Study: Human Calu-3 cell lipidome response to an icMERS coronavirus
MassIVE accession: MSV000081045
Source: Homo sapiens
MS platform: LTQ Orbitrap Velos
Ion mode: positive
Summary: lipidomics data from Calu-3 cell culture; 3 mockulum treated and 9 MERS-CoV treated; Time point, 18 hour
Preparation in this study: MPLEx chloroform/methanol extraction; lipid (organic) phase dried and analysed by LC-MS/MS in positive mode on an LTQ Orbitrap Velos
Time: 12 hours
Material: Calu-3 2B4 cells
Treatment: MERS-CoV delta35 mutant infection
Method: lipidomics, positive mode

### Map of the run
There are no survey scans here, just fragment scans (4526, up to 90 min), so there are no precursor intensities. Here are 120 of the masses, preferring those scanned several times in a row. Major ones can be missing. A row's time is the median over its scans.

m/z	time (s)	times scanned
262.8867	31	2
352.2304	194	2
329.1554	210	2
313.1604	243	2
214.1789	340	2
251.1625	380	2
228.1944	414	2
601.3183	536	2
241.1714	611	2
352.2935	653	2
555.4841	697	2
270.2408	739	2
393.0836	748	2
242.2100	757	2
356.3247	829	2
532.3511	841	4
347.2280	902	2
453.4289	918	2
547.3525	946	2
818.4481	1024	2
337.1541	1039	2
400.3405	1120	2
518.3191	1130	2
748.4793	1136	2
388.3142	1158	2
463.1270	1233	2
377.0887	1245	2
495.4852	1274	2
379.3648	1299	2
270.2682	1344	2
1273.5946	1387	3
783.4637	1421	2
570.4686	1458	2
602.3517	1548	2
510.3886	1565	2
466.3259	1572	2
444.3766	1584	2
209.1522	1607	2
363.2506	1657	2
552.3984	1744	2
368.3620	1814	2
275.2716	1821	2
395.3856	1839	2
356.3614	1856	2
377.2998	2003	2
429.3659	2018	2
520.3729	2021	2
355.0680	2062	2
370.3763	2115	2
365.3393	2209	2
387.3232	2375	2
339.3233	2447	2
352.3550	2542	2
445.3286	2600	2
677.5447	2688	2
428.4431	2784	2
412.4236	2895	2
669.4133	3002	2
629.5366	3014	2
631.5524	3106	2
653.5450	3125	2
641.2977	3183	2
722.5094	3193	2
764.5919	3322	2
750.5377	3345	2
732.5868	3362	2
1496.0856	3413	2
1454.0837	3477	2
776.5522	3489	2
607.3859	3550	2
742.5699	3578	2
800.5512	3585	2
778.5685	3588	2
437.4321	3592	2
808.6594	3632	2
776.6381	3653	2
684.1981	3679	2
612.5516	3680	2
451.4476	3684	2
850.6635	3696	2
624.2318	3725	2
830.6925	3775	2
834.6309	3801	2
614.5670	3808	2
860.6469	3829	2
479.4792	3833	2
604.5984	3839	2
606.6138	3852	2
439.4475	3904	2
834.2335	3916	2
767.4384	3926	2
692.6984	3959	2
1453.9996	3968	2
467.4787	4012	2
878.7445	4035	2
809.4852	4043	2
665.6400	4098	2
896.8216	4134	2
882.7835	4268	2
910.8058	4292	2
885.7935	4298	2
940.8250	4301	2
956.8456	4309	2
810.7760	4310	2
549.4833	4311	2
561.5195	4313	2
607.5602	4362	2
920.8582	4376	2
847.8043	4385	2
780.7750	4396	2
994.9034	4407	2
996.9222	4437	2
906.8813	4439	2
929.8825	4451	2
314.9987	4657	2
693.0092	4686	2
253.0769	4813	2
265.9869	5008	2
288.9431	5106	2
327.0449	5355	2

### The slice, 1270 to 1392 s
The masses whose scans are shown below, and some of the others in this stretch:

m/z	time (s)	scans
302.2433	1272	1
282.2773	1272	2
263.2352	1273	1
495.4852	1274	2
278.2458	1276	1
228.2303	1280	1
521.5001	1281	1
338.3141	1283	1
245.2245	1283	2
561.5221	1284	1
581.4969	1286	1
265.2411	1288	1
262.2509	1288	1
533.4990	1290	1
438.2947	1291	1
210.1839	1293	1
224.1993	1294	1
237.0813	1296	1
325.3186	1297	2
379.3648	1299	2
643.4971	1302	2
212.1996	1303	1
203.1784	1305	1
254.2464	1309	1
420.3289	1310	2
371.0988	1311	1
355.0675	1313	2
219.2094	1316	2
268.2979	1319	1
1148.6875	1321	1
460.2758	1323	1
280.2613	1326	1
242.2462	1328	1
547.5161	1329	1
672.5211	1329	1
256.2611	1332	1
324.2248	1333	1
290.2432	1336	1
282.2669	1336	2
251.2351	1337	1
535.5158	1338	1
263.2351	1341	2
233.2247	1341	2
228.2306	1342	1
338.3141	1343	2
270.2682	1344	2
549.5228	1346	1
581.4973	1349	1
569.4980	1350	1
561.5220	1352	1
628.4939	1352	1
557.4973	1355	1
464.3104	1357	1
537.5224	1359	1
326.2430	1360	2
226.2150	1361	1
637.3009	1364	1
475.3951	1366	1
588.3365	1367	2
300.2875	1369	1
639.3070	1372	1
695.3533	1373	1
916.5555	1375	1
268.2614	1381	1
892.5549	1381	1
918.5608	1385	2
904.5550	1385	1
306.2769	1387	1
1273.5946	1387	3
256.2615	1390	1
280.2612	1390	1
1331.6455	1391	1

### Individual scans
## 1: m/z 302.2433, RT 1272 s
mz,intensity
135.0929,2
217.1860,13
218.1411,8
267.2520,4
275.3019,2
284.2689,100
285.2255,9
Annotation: Composition C18H33NNaO+; not identified further. Another ion of the same compound would help confirm this. Some main peaks are unassigned, so the spectrum may be mixed.

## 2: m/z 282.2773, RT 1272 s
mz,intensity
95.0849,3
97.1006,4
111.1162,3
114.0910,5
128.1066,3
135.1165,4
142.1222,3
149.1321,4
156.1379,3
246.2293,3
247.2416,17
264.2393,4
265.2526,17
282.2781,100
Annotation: Assigned ions: 265.2526 C18H33O+, 247.2416 C18H31+, 114.0910 C6H12NO+. A weak lead: FA 18:1 amide, C18H35NO, [M+H]+.

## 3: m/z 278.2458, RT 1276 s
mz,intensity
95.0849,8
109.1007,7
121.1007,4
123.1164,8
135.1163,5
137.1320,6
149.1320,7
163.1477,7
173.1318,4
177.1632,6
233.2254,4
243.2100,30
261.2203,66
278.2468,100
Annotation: Fragment formulas: 261.2203 C18H29O+, 243.2100 C18H27+, 123.1164 C9H15+. Composition C18H32NO+; not identified further.

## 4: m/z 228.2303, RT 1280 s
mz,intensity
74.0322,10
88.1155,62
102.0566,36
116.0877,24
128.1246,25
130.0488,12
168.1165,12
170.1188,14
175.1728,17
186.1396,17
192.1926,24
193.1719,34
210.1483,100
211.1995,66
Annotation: Ion formula probably C14H30NO+. A better scan would help confirm this. Some main peaks are unassigned, so the spectrum may be mixed.

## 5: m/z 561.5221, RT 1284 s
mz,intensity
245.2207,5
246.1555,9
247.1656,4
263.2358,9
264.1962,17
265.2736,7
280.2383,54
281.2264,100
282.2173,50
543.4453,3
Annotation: Tentative formulas, best first: C37H69O3+, score 0.94. Top candidate: [M+H]+ of C37H68O3. If C37H69O3+: fragment formulas: 281.2264 C21H29+, 263.2358 C18H31O+.

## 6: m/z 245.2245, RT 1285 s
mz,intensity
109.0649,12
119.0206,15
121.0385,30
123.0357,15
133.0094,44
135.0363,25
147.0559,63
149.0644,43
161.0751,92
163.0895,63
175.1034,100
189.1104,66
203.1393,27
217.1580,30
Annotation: Ion formula probably C18H29+. Another ion of the same compound would help confirm this. Some main peaks are unassigned, so the spectrum may be mixed.

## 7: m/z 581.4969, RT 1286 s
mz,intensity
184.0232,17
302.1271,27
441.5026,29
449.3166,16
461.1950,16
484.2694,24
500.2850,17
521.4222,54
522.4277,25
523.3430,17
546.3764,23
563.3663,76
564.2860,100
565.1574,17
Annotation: Ion formula probably C36H66N2NaO2+. Another ion of the same compound would help confirm this.

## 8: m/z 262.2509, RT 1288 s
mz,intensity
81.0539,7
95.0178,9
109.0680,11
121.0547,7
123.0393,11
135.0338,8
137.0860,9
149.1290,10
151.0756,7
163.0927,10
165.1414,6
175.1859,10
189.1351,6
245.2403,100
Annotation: Ion formula probably C18H32N+. A better scan would help confirm this. Some main peaks are unassigned, so the spectrum may be mixed.

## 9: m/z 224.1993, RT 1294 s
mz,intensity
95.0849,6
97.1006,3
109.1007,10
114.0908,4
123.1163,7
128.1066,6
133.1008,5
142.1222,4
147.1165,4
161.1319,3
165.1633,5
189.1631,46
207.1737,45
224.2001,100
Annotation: Peaks explained: 207.1737 C14H23O+, 189.1631 C14H21+, 123.1163 C9H15+, 109.1007 C8H13+. A weak lead: FA 14:2 amide, C14H25NO, [M+H]+.

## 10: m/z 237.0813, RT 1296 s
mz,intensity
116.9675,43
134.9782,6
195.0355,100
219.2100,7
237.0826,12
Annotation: Reads as inorganic or metal-containing ion.

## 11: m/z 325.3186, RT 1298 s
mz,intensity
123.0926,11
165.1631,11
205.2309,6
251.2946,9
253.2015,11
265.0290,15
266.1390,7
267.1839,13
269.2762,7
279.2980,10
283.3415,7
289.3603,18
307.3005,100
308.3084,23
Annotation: Composition C20H41N2O+; not identified further. A better scan would help confirm this.

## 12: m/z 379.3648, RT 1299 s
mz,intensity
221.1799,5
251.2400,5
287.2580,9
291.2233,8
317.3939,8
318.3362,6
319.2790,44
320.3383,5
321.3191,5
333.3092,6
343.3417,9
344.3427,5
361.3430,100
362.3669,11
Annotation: Ion formula probably C24H47N2O+. A better scan would help confirm this. Some main peaks are unassigned, so the spectrum may be mixed.

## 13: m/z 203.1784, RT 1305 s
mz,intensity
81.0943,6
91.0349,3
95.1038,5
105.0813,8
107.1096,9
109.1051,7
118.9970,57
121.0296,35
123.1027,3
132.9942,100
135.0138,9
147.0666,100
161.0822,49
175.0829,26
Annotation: Ion formula probably C15H23+. A better scan would help confirm this. Some main peaks are unassigned, so the spectrum may be mixed.

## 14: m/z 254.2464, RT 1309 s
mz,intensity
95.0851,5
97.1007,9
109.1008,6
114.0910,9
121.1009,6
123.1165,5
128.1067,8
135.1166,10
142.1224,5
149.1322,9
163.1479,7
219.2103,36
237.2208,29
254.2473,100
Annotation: Peaks explained: 237.2208 C16H29O+, 219.2103 C16H27+, 135.1166 C10H15+, 97.1007 C7H13+. Ion C16H32NO+, likely [M+H]+ of C16H31NO; structure open. Class: Fatty Acyls.

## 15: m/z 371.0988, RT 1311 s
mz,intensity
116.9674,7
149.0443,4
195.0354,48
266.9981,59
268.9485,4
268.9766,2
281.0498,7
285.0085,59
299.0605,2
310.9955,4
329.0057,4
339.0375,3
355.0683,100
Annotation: Reads as siloxane background ion.

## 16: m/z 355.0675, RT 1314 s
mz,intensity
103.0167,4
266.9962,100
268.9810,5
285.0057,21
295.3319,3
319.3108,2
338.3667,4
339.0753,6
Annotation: Reads as siloxane background ion. A better scan would help confirm this.

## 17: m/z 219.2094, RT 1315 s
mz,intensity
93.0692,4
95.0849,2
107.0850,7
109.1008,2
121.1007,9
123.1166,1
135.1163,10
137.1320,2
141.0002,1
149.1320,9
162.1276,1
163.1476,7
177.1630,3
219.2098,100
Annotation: Assigned ions: 149.1320 C11H17+, 135.1163 C10H15+, 121.1007 C9H13+. Composition C16H27+; not identified further.

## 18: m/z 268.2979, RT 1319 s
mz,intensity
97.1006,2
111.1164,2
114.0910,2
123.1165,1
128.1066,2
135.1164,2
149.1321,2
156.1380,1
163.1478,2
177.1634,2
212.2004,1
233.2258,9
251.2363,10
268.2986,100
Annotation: Ion formula probably C18H38N+. A better scan would help confirm this.

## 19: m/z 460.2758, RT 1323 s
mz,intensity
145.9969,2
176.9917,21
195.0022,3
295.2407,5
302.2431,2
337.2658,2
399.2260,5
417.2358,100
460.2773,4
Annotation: Peaks explained: 417.2358 C19H39NaO6P+, 399.2260 C19H37NaO5P+, 176.9917 C3H7NaO5P+. A weak lead: LPE O-16:1, C21H44NO6P, [M+Na]+.

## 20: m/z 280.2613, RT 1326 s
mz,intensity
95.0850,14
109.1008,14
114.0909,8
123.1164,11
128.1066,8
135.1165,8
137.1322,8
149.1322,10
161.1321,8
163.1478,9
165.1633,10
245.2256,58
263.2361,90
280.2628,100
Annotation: Assigned ions: 263.2361 C18H31O+, 245.2256 C18H29+, 95.0850 C7H11+. Composition C18H34NO+; not identified further. Class: Fatty Acyls.

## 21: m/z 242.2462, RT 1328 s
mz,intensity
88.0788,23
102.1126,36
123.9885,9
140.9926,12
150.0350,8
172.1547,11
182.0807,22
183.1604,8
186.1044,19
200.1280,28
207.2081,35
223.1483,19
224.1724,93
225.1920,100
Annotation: Ion formula probably C15H32NO+. A better scan would help confirm this. Some main peaks are unassigned, so the spectrum may be mixed.

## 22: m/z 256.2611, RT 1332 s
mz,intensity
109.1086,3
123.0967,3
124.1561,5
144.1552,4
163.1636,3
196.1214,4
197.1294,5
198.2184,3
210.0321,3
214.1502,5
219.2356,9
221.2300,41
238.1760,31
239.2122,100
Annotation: Ion formula probably C16H34NO+. A better scan would help confirm this. Some main peaks are unassigned, so the spectrum may be mixed.

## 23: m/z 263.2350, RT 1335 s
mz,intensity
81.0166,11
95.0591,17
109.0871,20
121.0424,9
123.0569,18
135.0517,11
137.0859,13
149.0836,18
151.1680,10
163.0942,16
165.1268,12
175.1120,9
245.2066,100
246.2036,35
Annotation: Ion formula probably C18H31O+. Some main peaks are unassigned, so the spectrum may be mixed.

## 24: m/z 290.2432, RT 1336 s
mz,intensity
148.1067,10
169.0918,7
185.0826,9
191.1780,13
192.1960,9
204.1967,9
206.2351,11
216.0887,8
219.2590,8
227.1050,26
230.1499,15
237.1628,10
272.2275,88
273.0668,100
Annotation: Composition C17H33NNaO+; not identified further. Another ion of the same compound would help confirm this. Some main peaks are unassigned, so the spectrum may be mixed.

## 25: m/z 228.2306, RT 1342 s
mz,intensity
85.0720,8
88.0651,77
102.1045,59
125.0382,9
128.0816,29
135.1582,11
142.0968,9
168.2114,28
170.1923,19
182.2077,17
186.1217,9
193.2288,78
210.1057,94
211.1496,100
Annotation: Ion formula probably C14H30NO+. A better scan would help confirm this. Some main peaks are unassigned, so the spectrum may be mixed.

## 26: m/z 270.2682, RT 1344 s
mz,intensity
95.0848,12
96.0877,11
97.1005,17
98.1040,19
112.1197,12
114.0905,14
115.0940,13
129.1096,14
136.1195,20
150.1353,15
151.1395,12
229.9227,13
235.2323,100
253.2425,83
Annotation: Neutral losses: NH3 to 253.2425, H2O + NH3 to 235.2323.

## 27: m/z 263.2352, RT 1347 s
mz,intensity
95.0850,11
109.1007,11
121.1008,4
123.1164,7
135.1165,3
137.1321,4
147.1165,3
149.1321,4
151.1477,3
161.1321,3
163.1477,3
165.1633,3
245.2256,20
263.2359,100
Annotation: Fragments: 245.2256 C18H29+, 123.1164 C9H15+, 109.1007 C8H13+, 95.0850 C7H11+. Composition C18H31O+; not identified further. Class: Fatty Acyls.

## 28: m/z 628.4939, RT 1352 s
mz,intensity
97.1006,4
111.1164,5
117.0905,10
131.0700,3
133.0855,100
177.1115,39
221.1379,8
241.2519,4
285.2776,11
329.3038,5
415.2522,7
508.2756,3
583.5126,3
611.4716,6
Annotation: Assigned ions: 285.2776 C18H37O2+, 177.1115 C8H17O4+, 133.0855 C6H13O3+. Tentatively CCCCCCCCCCCCCCOCCOCCOCCOCCOCCOCCOCCOCCOCCO or a related isomer (C32H66O10, [M+NH4]+). Class: Organooxygen compounds.
Structure candidates for C32H66O10 [M+NH4]+, most likely first:
0.31 CCCCCCCCCCCCCCOCCOCCOCCOCCOCCOCCOCCOCCOCCO
0.69 something else

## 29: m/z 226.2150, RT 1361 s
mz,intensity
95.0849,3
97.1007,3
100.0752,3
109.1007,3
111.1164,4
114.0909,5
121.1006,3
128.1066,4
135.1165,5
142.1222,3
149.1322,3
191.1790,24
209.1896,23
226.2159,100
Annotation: Assigned product ions: 209.1896 C14H25O+, 191.1790 C14H23+. Composition C14H28NO+; not identified further. Class: Fatty Acyls.

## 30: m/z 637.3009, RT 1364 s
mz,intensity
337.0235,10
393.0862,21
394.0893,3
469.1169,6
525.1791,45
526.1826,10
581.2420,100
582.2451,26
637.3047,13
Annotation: Ion formula probably C33H51O8P2+.
Structure candidates for C33H50O8P2 [M+H]+, most likely first:
0.29 CC(C)(C)c1ccc(OP2(=O)OCC3(CO2)COP(=O)(Oc2ccc(C(C)(C)C)cc2C(C)(C)C)OC3)c(C(C)(C)C)c1
0.71 something else

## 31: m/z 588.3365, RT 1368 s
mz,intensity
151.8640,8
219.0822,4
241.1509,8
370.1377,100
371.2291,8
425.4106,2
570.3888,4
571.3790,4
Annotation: [M+Na]+ of C33H47N3O5, probably CC(C)(C)c1cc(Cn2c(=O)[nH]c(=O)n(Cc3cc(C(C)(C)C)c(O)c(C(C)(C)C)c3)c2=O)cc(C(C)(C)C)c1O. Class: Benzene and substituted derivatives. A better scan would help confirm this.
Structure candidates for C33H47N3O5 [M+Na]+, most likely first:
0.71 CC(C)(C)c1cc(Cn2c(=O)[nH]c(=O)n(Cc3cc(C(C)(C)C)c(O)c(C(C)(C)C)c3)c2=O)cc(C(C)(C)C)c1O
0.29 something else

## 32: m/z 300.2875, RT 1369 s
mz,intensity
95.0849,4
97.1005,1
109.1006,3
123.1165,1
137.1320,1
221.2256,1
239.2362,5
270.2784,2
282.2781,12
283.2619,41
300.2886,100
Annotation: Fragments: 283.2619 C18H35O2+, 282.2781 C18H36NO+, 239.2362 C16H31O+, 95.0849 C7H11+. Likely Palmitoylethanolamide, CCCCCCCCCCCCCCCC(=O)NCCO or a close isomer (C18H37NO2, [M+H]+). Class: Organonitrogen compounds.

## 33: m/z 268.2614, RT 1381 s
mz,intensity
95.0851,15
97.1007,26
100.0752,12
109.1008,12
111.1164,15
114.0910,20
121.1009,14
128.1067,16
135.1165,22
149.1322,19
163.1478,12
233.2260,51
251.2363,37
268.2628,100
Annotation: Fragment formulas: 251.2363 C17H31O+, 233.2260 C17H29+, 135.1165 C10H15+, 97.1007 C7H13+. A weak lead: FA 17:1 amide, C17H33NO, [M+H]+.

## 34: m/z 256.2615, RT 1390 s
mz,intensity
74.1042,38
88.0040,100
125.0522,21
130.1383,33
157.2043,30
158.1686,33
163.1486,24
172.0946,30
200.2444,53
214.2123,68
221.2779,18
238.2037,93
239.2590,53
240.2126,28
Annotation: Ion formula probably C16H34NO+. A better scan would help confirm this.

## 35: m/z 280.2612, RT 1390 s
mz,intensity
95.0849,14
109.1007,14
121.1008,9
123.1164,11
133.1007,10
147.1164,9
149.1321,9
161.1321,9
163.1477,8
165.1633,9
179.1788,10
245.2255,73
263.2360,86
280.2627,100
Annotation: Fragment formulas: 263.2360 C18H31O+, 245.2255 C18H29+, 109.1007 C8H13+. Composition C18H34NO+; not identified further.

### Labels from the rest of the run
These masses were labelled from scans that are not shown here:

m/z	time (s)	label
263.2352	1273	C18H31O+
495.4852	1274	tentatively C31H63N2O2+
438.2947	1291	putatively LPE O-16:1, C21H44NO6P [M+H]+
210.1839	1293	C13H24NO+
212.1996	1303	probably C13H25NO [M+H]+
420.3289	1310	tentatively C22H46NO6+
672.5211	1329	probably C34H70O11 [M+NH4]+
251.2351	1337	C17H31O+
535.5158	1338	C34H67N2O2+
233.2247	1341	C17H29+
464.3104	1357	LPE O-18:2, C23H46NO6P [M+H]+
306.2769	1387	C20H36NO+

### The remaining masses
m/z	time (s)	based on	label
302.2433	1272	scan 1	probably C18H33NNaO+ (the spectrum may be mixed)
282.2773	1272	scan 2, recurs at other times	tentatively FA 18:1 amide, C18H35NO [M+H]+, usually a lab contaminant (perhaps background, or a peak's tail)
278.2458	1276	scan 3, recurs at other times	C18H32NO+ (perhaps background, or a peak's tail)
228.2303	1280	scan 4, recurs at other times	tentatively C14H30NO+ (the spectrum may be mixed) (perhaps background, or a peak's tail)
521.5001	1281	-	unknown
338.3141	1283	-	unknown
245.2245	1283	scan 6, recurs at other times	tentatively C18H29+ (the spectrum may be mixed) (perhaps background, or a peak's tail)
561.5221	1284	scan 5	unknown
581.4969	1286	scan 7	tentatively C36H66N2NaO2+
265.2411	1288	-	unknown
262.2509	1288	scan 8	tentatively C18H32N+ (the spectrum may be mixed)
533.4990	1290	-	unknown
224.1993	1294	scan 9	tentatively FA 14:2 amide, C14H25NO [M+H]+
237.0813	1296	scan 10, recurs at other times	probably an inorganic or metal-containing ion (perhaps background, or a peak's tail)
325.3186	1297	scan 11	probably C20H41N2O+
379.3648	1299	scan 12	tentatively C24H47N2O+ (the spectrum may be mixed)
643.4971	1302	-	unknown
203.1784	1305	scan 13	tentatively C15H23+ (the spectrum may be mixed)
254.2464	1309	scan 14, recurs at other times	probably C16H31NO [M+H]+ (perhaps background, or a peak's tail)
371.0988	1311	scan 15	probably a siloxane background ion
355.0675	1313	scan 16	probably a siloxane background ion
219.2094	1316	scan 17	C16H27+
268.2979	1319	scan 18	tentatively C18H38N+
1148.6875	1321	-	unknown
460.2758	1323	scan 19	tentatively LPE O-16:1, C21H44NO6P [M+Na]+
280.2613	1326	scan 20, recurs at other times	C18H34NO+ (perhaps background, or a peak's tail)
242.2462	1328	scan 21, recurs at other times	tentatively C15H32NO+ (the spectrum may be mixed) (perhaps background, or a peak's tail)
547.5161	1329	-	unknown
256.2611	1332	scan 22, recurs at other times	tentatively C16H34NO+ (the spectrum may be mixed) (perhaps background, or a peak's tail)
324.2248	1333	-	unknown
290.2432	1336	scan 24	probably C17H33NNaO+ (the spectrum may be mixed)
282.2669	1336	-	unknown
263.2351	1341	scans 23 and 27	tentatively C18H31O+ (the spectrum may be mixed)
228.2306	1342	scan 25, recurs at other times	tentatively C14H30NO+ (the spectrum may be mixed) (perhaps background, or a peak's tail)
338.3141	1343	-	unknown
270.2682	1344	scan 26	unknown
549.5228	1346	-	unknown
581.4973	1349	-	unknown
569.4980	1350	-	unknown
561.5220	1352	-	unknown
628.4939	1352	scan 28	tentatively CCCCCCCCCCCCCCOCCOCCOCCOCCOCCOCCOCCOCCOCCO or an isomer, C32H66O10 [M+NH4]+, usually a lab contaminant
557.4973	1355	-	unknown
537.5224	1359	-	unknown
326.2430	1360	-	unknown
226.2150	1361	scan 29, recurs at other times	C14H28NO+ (perhaps background, or a peak's tail)
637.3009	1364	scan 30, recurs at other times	tentatively C33H51O8P2+ (perhaps background, or a peak's tail)
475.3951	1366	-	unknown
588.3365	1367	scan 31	likely CC(C)(C)c1cc(Cn2c(=O)[nH]c(=O)n(Cc3cc(C(C)(C)C)c(O)c(C(C)(C)C)c3)c2=O)cc(C(C)(C)C)c1O, C33H47N3O5 [M+Na]+, usually a lab contaminant
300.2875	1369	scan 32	likely Palmitoylethanolamide or an isomer, C18H37NO2 [M+H]+
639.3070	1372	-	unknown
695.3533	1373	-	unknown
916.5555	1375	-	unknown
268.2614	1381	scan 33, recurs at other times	tentatively FA 17:1 amide, C17H33NO [M+H]+, usually a lab contaminant (perhaps background, or a peak's tail)
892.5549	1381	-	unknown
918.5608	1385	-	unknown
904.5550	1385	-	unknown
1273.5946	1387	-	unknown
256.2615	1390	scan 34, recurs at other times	tentatively C16H34NO+ (perhaps background, or a peak's tail)
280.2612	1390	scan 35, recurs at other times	C18H34NO+ (perhaps background, or a peak's tail)
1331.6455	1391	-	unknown